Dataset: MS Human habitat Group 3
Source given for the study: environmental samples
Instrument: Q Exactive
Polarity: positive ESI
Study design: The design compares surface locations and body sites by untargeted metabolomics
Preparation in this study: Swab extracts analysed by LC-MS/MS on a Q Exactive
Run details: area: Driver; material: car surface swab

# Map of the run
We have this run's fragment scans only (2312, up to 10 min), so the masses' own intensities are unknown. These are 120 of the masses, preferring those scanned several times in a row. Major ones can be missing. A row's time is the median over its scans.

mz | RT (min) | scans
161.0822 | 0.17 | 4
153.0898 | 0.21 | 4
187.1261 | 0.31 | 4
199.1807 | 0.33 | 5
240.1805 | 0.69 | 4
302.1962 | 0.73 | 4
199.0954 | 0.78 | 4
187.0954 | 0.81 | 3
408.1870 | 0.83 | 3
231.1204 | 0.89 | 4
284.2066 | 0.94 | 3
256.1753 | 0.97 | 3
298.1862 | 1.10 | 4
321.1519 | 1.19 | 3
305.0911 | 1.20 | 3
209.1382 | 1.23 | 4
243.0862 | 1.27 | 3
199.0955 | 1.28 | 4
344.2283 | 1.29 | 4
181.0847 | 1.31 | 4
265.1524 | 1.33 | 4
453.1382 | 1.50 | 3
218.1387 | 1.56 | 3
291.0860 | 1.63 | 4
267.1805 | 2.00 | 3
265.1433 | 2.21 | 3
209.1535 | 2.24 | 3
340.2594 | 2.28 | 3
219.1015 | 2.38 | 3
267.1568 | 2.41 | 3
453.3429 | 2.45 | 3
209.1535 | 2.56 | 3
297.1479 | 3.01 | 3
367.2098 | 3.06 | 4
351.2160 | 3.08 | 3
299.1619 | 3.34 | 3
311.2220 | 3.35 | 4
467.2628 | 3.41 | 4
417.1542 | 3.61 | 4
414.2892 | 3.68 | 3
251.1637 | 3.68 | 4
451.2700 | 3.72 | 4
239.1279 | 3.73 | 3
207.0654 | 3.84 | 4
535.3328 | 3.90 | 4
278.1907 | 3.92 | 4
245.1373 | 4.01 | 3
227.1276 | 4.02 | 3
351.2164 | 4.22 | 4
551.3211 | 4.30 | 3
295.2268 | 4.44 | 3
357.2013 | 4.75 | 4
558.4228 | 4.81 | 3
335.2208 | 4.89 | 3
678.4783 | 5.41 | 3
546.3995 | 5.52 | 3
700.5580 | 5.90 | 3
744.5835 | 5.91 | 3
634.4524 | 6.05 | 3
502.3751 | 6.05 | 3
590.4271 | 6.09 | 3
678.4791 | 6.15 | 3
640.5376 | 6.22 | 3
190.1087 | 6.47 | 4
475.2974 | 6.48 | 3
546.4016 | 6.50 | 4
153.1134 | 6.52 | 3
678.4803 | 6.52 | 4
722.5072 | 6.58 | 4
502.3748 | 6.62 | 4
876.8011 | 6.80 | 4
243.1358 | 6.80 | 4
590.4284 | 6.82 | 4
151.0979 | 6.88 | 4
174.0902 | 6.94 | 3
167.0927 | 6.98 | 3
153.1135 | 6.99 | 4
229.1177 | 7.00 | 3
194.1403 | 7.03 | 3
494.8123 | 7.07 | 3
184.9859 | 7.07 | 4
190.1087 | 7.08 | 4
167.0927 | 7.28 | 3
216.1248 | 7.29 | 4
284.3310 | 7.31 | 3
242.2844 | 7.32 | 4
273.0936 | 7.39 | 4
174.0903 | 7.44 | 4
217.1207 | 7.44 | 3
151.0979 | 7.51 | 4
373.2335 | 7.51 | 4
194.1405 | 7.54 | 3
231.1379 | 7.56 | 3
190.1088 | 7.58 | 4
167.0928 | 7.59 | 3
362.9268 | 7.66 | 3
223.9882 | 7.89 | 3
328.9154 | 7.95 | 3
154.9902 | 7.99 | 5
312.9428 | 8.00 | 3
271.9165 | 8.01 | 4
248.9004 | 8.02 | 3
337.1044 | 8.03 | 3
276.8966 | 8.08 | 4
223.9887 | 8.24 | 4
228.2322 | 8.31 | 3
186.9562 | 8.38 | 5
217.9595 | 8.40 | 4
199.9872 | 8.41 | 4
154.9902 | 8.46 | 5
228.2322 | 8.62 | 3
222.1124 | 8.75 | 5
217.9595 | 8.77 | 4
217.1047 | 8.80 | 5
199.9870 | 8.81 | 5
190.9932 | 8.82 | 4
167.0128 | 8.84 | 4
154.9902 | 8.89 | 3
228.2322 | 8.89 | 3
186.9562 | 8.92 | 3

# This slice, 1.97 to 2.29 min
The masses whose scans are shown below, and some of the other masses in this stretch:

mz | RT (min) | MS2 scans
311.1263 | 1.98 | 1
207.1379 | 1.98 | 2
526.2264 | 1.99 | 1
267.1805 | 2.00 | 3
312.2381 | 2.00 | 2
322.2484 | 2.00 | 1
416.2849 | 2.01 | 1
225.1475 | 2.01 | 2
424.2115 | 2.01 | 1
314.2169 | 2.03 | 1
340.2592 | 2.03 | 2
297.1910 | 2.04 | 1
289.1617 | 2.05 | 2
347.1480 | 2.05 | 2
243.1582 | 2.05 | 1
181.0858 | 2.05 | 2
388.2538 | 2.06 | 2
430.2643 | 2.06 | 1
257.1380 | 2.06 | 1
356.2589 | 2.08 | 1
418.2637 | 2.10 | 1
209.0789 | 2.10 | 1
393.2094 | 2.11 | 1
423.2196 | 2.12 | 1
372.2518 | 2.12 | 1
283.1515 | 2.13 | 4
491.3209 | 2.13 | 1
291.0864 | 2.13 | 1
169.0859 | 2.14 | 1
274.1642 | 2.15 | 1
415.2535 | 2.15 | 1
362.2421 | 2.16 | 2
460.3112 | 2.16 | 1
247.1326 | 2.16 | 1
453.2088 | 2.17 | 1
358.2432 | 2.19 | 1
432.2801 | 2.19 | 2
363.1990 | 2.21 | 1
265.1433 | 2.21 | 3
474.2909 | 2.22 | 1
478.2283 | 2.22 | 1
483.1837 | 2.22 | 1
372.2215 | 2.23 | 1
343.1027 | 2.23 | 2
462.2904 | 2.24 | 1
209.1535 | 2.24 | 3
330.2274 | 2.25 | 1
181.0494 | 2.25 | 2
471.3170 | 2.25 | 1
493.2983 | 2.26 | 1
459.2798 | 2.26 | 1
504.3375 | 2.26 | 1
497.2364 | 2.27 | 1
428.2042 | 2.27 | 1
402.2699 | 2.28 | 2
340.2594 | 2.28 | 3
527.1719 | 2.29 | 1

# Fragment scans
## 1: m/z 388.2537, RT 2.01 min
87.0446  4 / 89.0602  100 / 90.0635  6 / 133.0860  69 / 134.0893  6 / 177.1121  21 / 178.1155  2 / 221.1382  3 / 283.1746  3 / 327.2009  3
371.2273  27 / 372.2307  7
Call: C16H34O9, seen as [M+NH4]+; assigned to Octaethylene glycol, OCCOCCOCCOCCOCCOCCOCCOCCO. Likely class: Organooxygen compounds.
Chance of each structure for C16H34O9 [M+NH4]+: Octaethylene glycol, OCCOCCOCCOCCOCCOCCOCCOCCO: 0.90; none of these: 0.10
Peak formulas, by exact mass: 89.0602: C4H9O2+; 177.1121: C8H17O4+; 371.2273: C16H35O9+

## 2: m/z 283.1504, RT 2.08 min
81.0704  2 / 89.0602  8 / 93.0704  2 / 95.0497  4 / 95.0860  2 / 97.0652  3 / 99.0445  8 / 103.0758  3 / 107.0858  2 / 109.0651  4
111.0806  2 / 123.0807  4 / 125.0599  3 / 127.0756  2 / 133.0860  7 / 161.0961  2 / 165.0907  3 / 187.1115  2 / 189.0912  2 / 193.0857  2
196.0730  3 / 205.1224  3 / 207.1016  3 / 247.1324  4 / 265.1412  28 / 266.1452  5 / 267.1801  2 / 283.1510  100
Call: Best ion formula, uncertain: C13H24NaO5+. A better scan would help confirm this.
Peak formulas, by exact mass: 81.0704: C6H9+; 89.0602: C4H9O2+; 93.0704: C7H9+; 95.0497: C6H7O+; 95.0860: C7H11+; 97.0652: C6H9O+; 99.0445: C5H7O2+; 103.0758: C5H11O2+; 107.0858: C8H11+; 109.0651: C7H9O+; 111.0806: C7H11O+; 123.0807: C8H11O+; 125.0599: C7H9O2+; 127.0756: C7H11O2+; 161.0961: C11H13O+; 165.0907: C10H13O2+; 187.1115: C13H15O+; 205.1224: C13H17O2+; 265.1412: C13H22NaO4+; 283.1510: C13H24NaO5+ precursor

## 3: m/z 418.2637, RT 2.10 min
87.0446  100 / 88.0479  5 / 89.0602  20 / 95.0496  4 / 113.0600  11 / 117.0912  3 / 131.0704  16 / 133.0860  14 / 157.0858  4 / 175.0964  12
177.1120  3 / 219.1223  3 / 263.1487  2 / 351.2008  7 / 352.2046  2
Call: [M+NH4]+ of C17H36O10; a weak lead is COC(O)COCCOCCOCCOCCOCCOCCOCCO or something close to it.
Chance of each structure for C17H36O10 [M+NH4]+: COC(O)COCCOCCOCCOCCOCCOCCOCCO: 0.17; none of these: 0.83
Peak formulas, by exact mass: 87.0446: C4H7O2+; 89.0602: C4H9O2+; 113.0600: C6H9O2+; 131.0704: C6H11O3+; 157.0858: C8H13O3+; 175.0964: C8H15O4+; 351.2008: C16H31O8+

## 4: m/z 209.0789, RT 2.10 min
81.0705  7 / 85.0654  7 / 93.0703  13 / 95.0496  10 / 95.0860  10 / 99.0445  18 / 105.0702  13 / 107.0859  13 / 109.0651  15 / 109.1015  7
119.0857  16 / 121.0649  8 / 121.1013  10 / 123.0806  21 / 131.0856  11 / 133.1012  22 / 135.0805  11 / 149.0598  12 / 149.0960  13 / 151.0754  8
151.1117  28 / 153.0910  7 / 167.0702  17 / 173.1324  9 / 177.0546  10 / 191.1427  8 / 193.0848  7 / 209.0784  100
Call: Fragments with one fitting formula: 135.0805 C9H11O+, 123.0806 C8H11O+, 109.1015 C8H13+, 109.0651 C7H9O+, 107.0859 C8H11+, 99.0445 C5H7O2+, 95.0860 C7H11+, 95.0496 C6H7O+, 93.0703 C7H9+, 85.0654 C5H9O+, 81.0705 C6H9+. No formula scored well. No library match.

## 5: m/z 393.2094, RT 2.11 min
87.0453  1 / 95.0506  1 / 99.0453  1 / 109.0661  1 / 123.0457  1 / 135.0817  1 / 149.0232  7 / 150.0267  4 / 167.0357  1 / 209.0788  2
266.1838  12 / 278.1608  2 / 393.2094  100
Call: Comes out with scan 1, and the two masses fit one molecule, C16H34O9, as [M+NH4]+ there and [M+Na]+ here. So this ion is probably C16H34NaO9+.

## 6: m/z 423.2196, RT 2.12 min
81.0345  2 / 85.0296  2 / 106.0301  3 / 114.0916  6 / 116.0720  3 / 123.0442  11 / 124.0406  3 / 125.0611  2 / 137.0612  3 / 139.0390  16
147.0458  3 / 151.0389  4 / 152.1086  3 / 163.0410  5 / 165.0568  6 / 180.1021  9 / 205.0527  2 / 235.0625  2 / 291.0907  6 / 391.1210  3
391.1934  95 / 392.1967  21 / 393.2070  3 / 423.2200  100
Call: Appears at about the same time as scan 3, and together they fit one molecule, C17H36O10, as [M+NH4]+ there and [M+Na]+ here. That would make the ion C17H36NaO10+.
Peak formulas, by exact mass: 123.0442: C7H7O2+; 139.0390: C7H7O3+; 151.0389: C8H7O3+; 391.1934: C16H32NaO9+; 423.2200: C17H36NaO10+ precursor

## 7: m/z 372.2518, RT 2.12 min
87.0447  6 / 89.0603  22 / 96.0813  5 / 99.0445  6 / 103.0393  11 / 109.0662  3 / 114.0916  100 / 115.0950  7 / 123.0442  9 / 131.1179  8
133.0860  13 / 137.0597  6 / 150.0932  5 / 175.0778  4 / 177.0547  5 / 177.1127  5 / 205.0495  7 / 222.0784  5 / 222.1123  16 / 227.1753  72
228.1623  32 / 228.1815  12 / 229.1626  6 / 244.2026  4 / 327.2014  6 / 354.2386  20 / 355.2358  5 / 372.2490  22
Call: Fragments with one fitting formula: 131.1179 C6H15N2O+, 123.0442 C7H7O2+, 114.0916 C6H12NO+, 103.0393 C4H7O3+, 99.0445 C5H7O2+, 89.0603 C4H9O2+, 87.0447 C4H7O2+. Possible markers: 89.0603 (polyethylene glycol unit). No formula scored well. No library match.

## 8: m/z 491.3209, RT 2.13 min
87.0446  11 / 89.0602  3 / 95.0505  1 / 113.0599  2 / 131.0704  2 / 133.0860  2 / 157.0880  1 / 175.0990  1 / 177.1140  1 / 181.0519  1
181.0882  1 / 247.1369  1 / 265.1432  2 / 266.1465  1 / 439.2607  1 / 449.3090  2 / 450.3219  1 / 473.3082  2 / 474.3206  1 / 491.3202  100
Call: Fragments with one fitting formula: 131.0704 C6H11O3+, 113.0599 C6H9O2+, 89.0602 C4H9O2+, 87.0446 C4H7O2+. Possible markers: 89.0602 (polyethylene glycol unit). No formula scored well. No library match.

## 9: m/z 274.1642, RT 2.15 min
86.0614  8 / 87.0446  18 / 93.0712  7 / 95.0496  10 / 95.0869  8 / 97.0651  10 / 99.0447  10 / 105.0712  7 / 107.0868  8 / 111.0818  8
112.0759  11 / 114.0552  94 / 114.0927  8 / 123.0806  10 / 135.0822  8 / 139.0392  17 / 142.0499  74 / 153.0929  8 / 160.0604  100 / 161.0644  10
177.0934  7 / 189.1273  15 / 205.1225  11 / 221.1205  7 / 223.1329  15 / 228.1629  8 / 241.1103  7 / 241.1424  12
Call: Likely formula C13H23NO5 ([M+H]+, ion C13H24NO5+).
Peak formulas, by exact mass: 87.0446: C4H7O2+; 95.0496: C6H7O+; 97.0651: C6H9O+; 99.0447: C5H7O2+; 112.0759: C6H10NO+; 114.0552: C5H8NO2+; 123.0806: C8H11O+; 139.0392: C7H7O3+; 142.0499: C6H8NO3+; 160.0604: C6H10NO4+

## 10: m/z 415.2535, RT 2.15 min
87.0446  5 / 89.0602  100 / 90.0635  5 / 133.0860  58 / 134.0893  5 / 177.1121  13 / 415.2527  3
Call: [M+H]+ of C18H38O10. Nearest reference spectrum Nonaethylene glycol, C(COCCOCCOCCO)OCCOCCOCCOCCOCCO; the fit is partial, so an isomer is as likely.
Peak formulas, by exact mass: 87.0446: C4H7O2+; 89.0602: C4H9O2+; 177.1121: C8H17O4+; 415.2527: C18H39O10+ precursor

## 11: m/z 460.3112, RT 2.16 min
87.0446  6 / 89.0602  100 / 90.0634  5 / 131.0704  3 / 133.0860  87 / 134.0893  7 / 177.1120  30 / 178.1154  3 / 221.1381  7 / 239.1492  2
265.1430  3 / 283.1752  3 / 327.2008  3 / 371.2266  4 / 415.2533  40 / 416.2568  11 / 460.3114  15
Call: [M+NH4]+ of C20H42O10; best candidate, uncertain: PEG-10EO, CCOCCOCCOCCOCCOCCOCCOCCOCCOCCO.
Chance of each structure for C20H42O10 [M+NH4]+: PEG-10EO, CCOCCOCCOCCOCCOCCOCCOCCOCCOCCO: 0.55; none of these: 0.45
Peak formulas, by exact mass: 87.0446: C4H7O2+; 89.0602: C4H9O2+; 177.1120: C8H17O4+; 221.1381: C10H21O5+; 415.2533: C18H39O10+; 460.3114: C20H46NO10+ precursor

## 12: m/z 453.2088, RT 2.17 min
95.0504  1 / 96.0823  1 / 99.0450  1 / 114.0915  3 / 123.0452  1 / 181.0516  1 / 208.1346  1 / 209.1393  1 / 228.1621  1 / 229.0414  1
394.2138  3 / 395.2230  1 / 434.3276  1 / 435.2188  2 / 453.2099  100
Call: Comes out with scan 10, and the two masses fit one molecule, C18H38O10, as [M+H]+ there and [M+K]+ here. So this ion is probably C18H38KO10+.

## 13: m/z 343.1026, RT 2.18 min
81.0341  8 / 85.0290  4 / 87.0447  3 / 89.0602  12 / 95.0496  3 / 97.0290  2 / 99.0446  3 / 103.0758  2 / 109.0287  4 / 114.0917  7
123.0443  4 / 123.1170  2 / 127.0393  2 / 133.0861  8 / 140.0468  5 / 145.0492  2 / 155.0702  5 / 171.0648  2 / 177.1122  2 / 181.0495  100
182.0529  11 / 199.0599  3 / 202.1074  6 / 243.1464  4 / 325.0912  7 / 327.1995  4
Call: [M+H-H2O]+ of C15H20O10; a weak lead is COc1cc(C(=O)OCC2OC(O)C(O)C(O)C2O)cc(OC)c1O or something close to it.
Chance of each structure for C15H20O10 [M+H-H2O]+: COc1cc(C(=O)OCC2OC(O)C(O)C(O)C2O)cc(OC)c1O: 0.38; Benzoic acid + 1O, 2MeO, O-Hex, COc1cc(C(=O)OC2OC(CO)C(O)C(O)C2O)cc(OC)c1O: 0.09; none of these: 0.53
Peak formulas, by exact mass: 81.0341: C5H5O+; 85.0290: C4H5O2+; 89.0602: C4H9O2+; 155.0702: C8H11O3+; 181.0495: C9H9O4+; 325.0912: C15H17O8+

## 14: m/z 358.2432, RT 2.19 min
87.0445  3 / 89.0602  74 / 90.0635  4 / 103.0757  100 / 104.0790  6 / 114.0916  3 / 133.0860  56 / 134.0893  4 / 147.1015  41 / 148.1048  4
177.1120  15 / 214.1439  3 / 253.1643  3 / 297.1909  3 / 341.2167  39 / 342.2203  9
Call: Likely COCCOCCOCCOCCOCCOCCOCCO (C15H32O8, [M+NH4]+).
Chance of each structure for C15H32O8 [M+NH4]+: COCCOCCOCCOCCOCCOCCOCCO: 0.76; none of these: 0.24
Peak formulas, by exact mass: 89.0602: C4H9O2+; 103.0757: C5H11O2+; 147.1015: C7H15O3+; 177.1120: C8H17O4+; 341.2167: C15H33O8+

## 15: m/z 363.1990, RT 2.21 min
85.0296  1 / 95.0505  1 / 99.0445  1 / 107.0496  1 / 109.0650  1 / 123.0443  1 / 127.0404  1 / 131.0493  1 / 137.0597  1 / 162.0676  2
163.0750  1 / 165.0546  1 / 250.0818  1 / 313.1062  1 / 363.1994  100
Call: Appears at about the same time as scan 14, and together they fit one molecule, C15H32O8, as [M+NH4]+ there and [M+Na]+ here. Likely COCCOCCOCCOCCOCCOCCOCCO (C15H32O8, [M+Na]+). Another ion of the same compound would help confirm this.
Peak formulas, by exact mass: 99.0445: C5H7O2+; 107.0496: C7H7O+; 109.0650: C7H9O+; 123.0443: C7H7O2+; 131.0493: C9H7O+; 137.0597: C8H9O2+; 162.0676: C10H10O2+•; 163.0750: C10H11O2+; 165.0546: C9H9O3+; 363.1994: C15H32NaO8+ precursor

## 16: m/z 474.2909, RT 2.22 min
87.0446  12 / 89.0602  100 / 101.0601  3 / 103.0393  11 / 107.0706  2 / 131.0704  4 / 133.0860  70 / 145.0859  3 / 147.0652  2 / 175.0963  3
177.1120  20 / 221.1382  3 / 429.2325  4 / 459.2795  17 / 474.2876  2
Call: Likely formula C20H40O11 ([M+NH4]+, ion C20H44NO11+).
Chance of each structure for C20H40O11 [M+NH4]+: O=C(O)CCCOCCOCCOCCOCCOCCOCCOCCOCCO (in silico): 0.07; COC(=O)CCOCCOCCOCCOCCOCCOCCOCCOCCO: 0.06; none of these: 0.87
Peak formulas, by exact mass: 87.0446: C4H7O2+; 89.0602: C4H9O2+; 103.0393: C4H7O3+; 131.0704: C6H11O3+; 177.1120: C8H17O4+; 429.2325: C18H37O11+; 474.2876: C20H44NO11+ precursor

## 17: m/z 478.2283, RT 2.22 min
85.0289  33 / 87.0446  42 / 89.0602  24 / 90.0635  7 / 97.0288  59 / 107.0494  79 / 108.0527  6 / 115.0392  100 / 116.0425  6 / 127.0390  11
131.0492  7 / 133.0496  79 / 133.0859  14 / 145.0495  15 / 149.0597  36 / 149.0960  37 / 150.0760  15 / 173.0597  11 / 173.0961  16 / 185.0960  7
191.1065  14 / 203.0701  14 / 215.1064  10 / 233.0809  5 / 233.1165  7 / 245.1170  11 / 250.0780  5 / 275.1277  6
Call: [M+NH4]+ of C21H32O11; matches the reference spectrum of CC(CCc1ccc(O)cc1)OC1OC(COC2OCC(O)(CO)C2O)C(O)C(O)C1O. No standard was run, so an isomer is possible.
Peak formulas, by exact mass: 85.0289: C4H5O2+; 87.0446: C4H7O2+; 97.0288: C5H5O2+; 107.0494: C7H7O+; 115.0392: C5H7O3+; 127.0390: C6H7O3+; 131.0492: C9H7O+; 133.0496: C5H9O4+; 145.0495: C6H9O4+; 149.0597: C9H9O2+; 149.0960: C10H13O+; 150.0760: C5H12NO4+; 173.0597: C11H9O2+; 173.0961: C12H13O+; 185.0960: C13H13O+; 191.1065: C12H15O2+; 203.0701: C12H11O3+; 215.1064: C14H15O2+; 233.0809: C13H13O4+; 233.1165: C14H17O3+; 245.1170: C15H17O3+

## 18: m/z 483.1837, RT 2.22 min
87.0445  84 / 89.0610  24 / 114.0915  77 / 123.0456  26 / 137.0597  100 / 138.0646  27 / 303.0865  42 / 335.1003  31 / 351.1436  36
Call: Comes out with scan 17, and the two masses fit one molecule, C21H32O11, as [M+NH4]+ there and [M+Na]+ here. Going by this scan only: Losses from the precursor: C5H8O4 to 351.1436. Fragments with one fitting formula: 114.0915 C6H12NO+, 87.0445 C4H7O2+. No formula scored well. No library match.

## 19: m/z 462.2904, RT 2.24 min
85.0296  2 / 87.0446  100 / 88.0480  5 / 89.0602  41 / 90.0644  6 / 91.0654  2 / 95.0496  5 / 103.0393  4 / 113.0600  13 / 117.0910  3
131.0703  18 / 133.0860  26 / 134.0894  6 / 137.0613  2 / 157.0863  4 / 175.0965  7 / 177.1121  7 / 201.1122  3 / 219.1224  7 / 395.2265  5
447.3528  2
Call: Likely formula C19H40O11 ([M+NH4]+, ion C19H44NO11+).
Chance of each structure for C19H40O11 [M+NH4]+: COC(O)COCCOCCOCCOCCOCCOCCOCCOCCO: 0.18; OCCOCCOCCOCCOCCOCCOCCOCCOCCOCO: 0.05; none of these: 0.77
Peak formulas, by exact mass: 87.0446: C4H7O2+; 89.0602: C4H9O2+; 95.0496: C6H7O+; 103.0393: C4H7O3+; 113.0600: C6H9O2+; 131.0703: C6H11O3+; 175.0965: C8H15O4+; 177.1121: C8H17O4+; 219.1224: C10H19O5+; 395.2265: C18H35O9+

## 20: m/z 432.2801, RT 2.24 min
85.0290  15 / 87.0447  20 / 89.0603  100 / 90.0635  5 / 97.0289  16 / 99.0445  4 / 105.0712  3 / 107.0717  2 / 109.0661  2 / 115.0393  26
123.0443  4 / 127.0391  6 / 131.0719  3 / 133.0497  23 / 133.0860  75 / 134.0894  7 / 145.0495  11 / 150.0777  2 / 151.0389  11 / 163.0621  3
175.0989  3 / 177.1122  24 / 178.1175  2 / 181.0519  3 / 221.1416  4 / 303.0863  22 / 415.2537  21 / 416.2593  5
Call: Appears at about the same time as scan 10, and together they fit one molecule, C18H38O10, as [M+H]+ there and [M+NH4]+ here. Likely Nonaethylene glycol, OCCOCCOCCOCCOCCOCCOCCOCCOCCO (C18H38O10, [M+NH4]+).
Chance of each structure for C18H38O10 [M+NH4]+: Nonaethylene glycol, OCCOCCOCCOCCOCCOCCOCCOCCOCCO: 0.83; none of these: 0.17
Peak formulas, by exact mass: 85.0290: C4H5O2+; 87.0447: C4H7O2+; 89.0603: C4H9O2+; 97.0289: C5H5O2+; 115.0393: C5H7O3+; 127.0391: C6H7O3+; 133.0497: C5H9O4+; 145.0495: C6H9O4+; 151.0389: C8H7O3+; 177.1122: C8H17O4+; 415.2537: C18H39O10+

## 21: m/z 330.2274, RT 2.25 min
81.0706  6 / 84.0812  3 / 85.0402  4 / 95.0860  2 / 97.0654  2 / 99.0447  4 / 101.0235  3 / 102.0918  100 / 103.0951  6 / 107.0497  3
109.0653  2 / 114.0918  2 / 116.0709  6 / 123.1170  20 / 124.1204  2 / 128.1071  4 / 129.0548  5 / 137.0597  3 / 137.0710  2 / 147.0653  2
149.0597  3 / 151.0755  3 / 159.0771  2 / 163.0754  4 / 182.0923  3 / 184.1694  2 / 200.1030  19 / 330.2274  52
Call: Likely formula C17H31NO5 ([M+H]+, ion C17H32NO5+).
Chance of each structure for C17H31NO5 [M+H]+: CCOC(=O)CCC(=O)OC1CC(C)(C)N(CCO)C(C)(C)C1 (in silico): 0.20; CCOC(=O)CCC(=O)OC(C)N1C(C)(C)CC(O)CC1(C)C: 0.03; none of these: 0.77
Peak formulas, by exact mass: 81.0706: C6H9+; 102.0918: C5H12NO+; 116.0709: C5H10NO2+; 123.1170: C9H15+; 129.0548: C6H9O3+; 163.0754: C10H11O2+; 330.2274: C17H32NO5+ precursor

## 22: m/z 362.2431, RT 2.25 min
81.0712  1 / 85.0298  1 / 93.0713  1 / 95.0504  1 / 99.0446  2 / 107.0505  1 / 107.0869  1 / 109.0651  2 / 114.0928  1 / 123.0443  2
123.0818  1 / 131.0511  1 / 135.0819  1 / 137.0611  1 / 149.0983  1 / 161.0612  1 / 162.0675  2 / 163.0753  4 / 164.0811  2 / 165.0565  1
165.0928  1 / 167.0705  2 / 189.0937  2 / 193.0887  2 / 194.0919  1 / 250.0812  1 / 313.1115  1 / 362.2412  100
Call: Best ion formula, uncertain: C18H33N3NaO3+. Another ion of the same compound would help confirm this.

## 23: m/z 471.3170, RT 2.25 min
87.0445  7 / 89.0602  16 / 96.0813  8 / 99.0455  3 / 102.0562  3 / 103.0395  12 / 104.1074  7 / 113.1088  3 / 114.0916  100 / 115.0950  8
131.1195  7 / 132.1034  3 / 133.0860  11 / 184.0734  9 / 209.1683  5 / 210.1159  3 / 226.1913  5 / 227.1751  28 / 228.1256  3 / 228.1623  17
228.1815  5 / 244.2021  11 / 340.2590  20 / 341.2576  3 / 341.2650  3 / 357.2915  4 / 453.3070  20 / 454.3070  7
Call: Likely formula C23H42N4O6 ([M+H]+, ion C23H43N4O6+).
Chance of each structure for C23H42N4O6 [M+H]+: NC(=O)CCCCCNC(=O)CCCCCNC(=O)CCCCCNC(=O)CCCC(=O)O (in silico): 0.10; none of these: 0.90
Peak formulas, by exact mass: 87.0445: C4H7O2+; 96.0813: C6H10N+; 103.0395: C4H7O3+; 104.1074: C5H14NO+; 114.0916: C6H12NO+; 226.1913: C12H24N3O+; 227.1751: C12H23N2O2+; 228.1623: C15H20N2+•; 244.2021: C12H26N3O2+; 340.2590: C18H34N3O3+; 453.3070: C23H41N4O5+

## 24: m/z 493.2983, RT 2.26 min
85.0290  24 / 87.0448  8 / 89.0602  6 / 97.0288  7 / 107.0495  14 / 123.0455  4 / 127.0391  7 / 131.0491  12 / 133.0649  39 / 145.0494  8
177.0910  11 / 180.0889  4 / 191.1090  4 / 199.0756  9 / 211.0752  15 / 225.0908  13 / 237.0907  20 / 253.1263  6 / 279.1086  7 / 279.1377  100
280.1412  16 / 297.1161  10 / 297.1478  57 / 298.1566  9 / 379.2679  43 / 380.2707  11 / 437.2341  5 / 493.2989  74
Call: Elutes with scan 23, and the two masses fit one molecule, C23H42N4O6, as [M+H]+ there and [M+Na]+ here. That would make the ion C23H42N4NaO6+.
Peak formulas, by exact mass: 85.0290: C4H5O2+; 87.0448: C4H7O2+; 97.0288: C5H5O2+; 107.0495: C7H7O+; 127.0391: C6H7O3+; 131.0491: C9H7O+; 133.0649: C9H9O+; 177.0910: C11H13O2+; 199.0756: C13H11O2+; 211.0752: C14H11O2+; 225.0908: C15H13O2+; 237.0907: C16H13O2+; 253.1263: C9H18N4NaO3+; 297.1161: C10H18N4NaO5+; 379.2679: C18H36N4NaO3+; 493.2989: C23H42N4NaO6+ precursor

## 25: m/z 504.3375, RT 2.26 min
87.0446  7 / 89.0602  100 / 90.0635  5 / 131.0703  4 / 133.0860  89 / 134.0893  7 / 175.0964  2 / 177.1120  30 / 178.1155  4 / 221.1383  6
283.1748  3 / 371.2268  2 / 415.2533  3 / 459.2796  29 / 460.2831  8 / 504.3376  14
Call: [M+NH4]+ of C22H46O11; best candidate, uncertain: CCOCCOCCOCCOCCOCCOCCOCCOCCOCCOCCO.
Chance of each structure for C22H46O11 [M+NH4]+: CCOCCOCCOCCOCCOCCOCCOCCOCCOCCOCCO: 0.64; OCCOCCOCCOCCOCCCCOCCOCCOCCOCCOCCO: 0.03; none of these: 0.33
Peak formulas, by exact mass: 87.0446: C4H7O2+; 89.0602: C4H9O2+; 177.1120: C8H17O4+; 221.1383: C10H21O5+; 459.2796: C20H43O11+; 504.3376: C22H50NO11+ precursor

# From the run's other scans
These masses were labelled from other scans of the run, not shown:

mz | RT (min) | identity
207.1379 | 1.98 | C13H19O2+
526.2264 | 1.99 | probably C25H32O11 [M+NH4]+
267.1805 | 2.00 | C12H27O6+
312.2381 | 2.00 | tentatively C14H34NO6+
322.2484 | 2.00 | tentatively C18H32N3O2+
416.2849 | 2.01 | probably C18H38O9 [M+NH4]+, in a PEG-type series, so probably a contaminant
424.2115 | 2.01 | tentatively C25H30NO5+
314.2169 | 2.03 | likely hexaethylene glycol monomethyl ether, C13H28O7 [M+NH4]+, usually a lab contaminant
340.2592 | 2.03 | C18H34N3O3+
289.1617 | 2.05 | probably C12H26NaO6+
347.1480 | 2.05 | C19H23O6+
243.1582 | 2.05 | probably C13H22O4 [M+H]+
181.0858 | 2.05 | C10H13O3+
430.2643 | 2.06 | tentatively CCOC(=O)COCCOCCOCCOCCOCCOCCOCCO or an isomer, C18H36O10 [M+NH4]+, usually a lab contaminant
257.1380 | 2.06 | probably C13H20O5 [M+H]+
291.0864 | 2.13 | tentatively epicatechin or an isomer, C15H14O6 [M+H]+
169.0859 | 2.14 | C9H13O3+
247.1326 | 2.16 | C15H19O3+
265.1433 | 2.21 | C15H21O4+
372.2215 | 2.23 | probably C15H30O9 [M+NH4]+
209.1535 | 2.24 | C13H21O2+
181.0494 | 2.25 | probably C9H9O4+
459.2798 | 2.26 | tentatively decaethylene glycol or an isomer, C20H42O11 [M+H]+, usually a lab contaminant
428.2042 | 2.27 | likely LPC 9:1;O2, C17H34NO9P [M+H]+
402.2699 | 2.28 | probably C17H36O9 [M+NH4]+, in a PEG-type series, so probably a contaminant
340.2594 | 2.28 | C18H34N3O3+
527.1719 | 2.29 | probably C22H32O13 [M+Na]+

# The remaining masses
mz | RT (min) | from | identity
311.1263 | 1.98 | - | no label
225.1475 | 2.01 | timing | probably [M+H-H2O]+ of the molecule that gives 243.1582 (C13H22O4)
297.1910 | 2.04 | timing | probably [M+H]+ of the molecule that gives 314.2169 (likely hexaethylene glycol monomethyl ether), usually a lab contaminant
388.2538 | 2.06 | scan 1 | Octaethylene glycol, C16H34O9 [M+NH4]+, usually a lab contaminant
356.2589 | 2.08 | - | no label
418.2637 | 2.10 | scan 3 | tentatively COC(O)COCCOCCOCCOCCOCCOCCOCCO or an isomer, C17H36O10 [M+NH4]+, usually a lab contaminant
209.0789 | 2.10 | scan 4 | no label
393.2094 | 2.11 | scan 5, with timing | probably [M+Na]+ of the molecule that gives 388.2538 (Octaethylene glycol), usually a lab contaminant
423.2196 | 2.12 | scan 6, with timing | probably [M+Na]+ of the molecule that gives 418.2637 (tentatively COC(O)COCCOCCOCCOCCOCCOCCOCCO or an isomer), usually a lab contaminant
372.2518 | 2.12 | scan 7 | no label
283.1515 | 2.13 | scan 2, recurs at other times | tentatively C13H24NaO5+ (perhaps background, or a peak's tail)
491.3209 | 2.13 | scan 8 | no label
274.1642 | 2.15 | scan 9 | probably C13H23NO5 [M+H]+
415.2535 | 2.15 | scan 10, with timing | probably [M+H]+ of the molecule that gives 432.2801 (likely Nonaethylene glycol), usually a lab contaminant
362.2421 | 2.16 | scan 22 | tentatively C18H33N3NaO3+
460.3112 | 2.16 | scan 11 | tentatively PEG-10EO, C20H42O10 [M+NH4]+, usually a lab contaminant
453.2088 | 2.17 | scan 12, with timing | probably [M+K]+ of the molecule that gives 432.2801 (likely Nonaethylene glycol), usually a lab contaminant
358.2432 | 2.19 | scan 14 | likely COCCOCCOCCOCCOCCOCCOCCO, C15H32O8 [M+NH4]+, usually a lab contaminant
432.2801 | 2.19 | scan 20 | likely Nonaethylene glycol, C18H38O10 [M+NH4]+, usually a lab contaminant
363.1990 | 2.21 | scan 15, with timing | probably [M+Na]+ of the molecule that gives 358.2432 (likely COCCOCCOCCOCCOCCOCCOCCO), usually a lab contaminant
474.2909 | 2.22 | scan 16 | probably C20H40O11 [M+NH4]+, in a PEG-type series, so probably a contaminant
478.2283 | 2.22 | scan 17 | putatively CC(CCc1ccc(O)cc1)OC1OC(COC2OCC(O)(CO)C2O)C(O)C(O)C1O or an isomer, C21H32O11 [M+NH4]+
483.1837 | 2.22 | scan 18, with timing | probably [M+Na]+ of the molecule that gives 478.2283 (C21H32O11)
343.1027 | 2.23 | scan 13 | tentatively COc1cc(C(=O)OCC2OC(O)C(O)C(O)C2O)cc(OC)c1O or an isomer, C15H20O10 [M+H-H2O]+
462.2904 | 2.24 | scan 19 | probably C19H40O11 [M+NH4]+
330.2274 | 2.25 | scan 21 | probably C17H31NO5 [M+H]+
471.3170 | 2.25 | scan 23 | probably C23H42N4O6 [M+H]+
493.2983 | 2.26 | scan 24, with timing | probably [M+Na]+ of the molecule that gives 471.3170 (C23H42N4O6)
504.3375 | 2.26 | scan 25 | tentatively CCOCCOCCOCCOCCOCCOCCOCCOCCOCCOCCO, C22H46O11 [M+NH4]+, usually a lab contaminant
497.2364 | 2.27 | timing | probably [M+K]+ of the molecule that gives 459.2798 (tentatively decaethylene glycol or an isomer), usually a lab contaminant

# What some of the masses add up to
- At 2.03 min, 2 masses probably come from one molecule, likely hexaethylene glycol monomethyl ether (C13H28O7), usually a lab contaminant: 314.2169 [M+NH4]+ and 297.1910 [M+H]+.
- At 2.05 min, 2 masses probably come from one molecule, C13H22O4: 243.1582 [M+H]+ and 225.1475 [M+H-H2O]+.
- At 2.06 min, 2 masses probably come from one molecule, Octaethylene glycol (C16H34O9), usually a lab contaminant: 388.2538 [M+NH4]+ and 393.2094 [M+Na]+.
- At 2.10 min, 2 masses probably come from one molecule, tentatively COC(O)COCCOCCOCCOCCOCCOCCOCCO or an isomer (C17H36O10), usually a lab contaminant: 418.2637 [M+NH4]+ and 423.2196 [M+Na]+.
- At 2.19 min, 2 masses probably come from one molecule, likely COCCOCCOCCOCCOCCOCCOCCO (C15H32O8), usually a lab contaminant: 358.2432 [M+NH4]+ and 363.1990 [M+Na]+.
- At 2.19 min, 3 masses probably come from one molecule, likely Nonaethylene glycol (C18H38O10), usually a lab contaminant: 432.2801 [M+NH4]+, 415.2535 [M+H]+ and 453.2088 [M+K]+.
- At 2.22 min, 2 masses probably come from one molecule, putatively CC(CCc1ccc(O)cc1)OC1OC(COC2OCC(O)(CO)C2O)C(O)C(O)C1O or an isomer (C21H32O11): 478.2283 [M+NH4]+ and 483.1837 [M+Na]+.
- At 2.25 min, 2 masses probably come from one molecule, C23H42N4O6: 471.3170 [M+H]+ and 493.2983 [M+Na]+.
- At 2.26 min, 2 masses probably come from one molecule, tentatively decaethylene glycol or an isomer (C20H42O11), usually a lab contaminant: 459.2798 [M+H]+ and 497.2364 [M+K]+.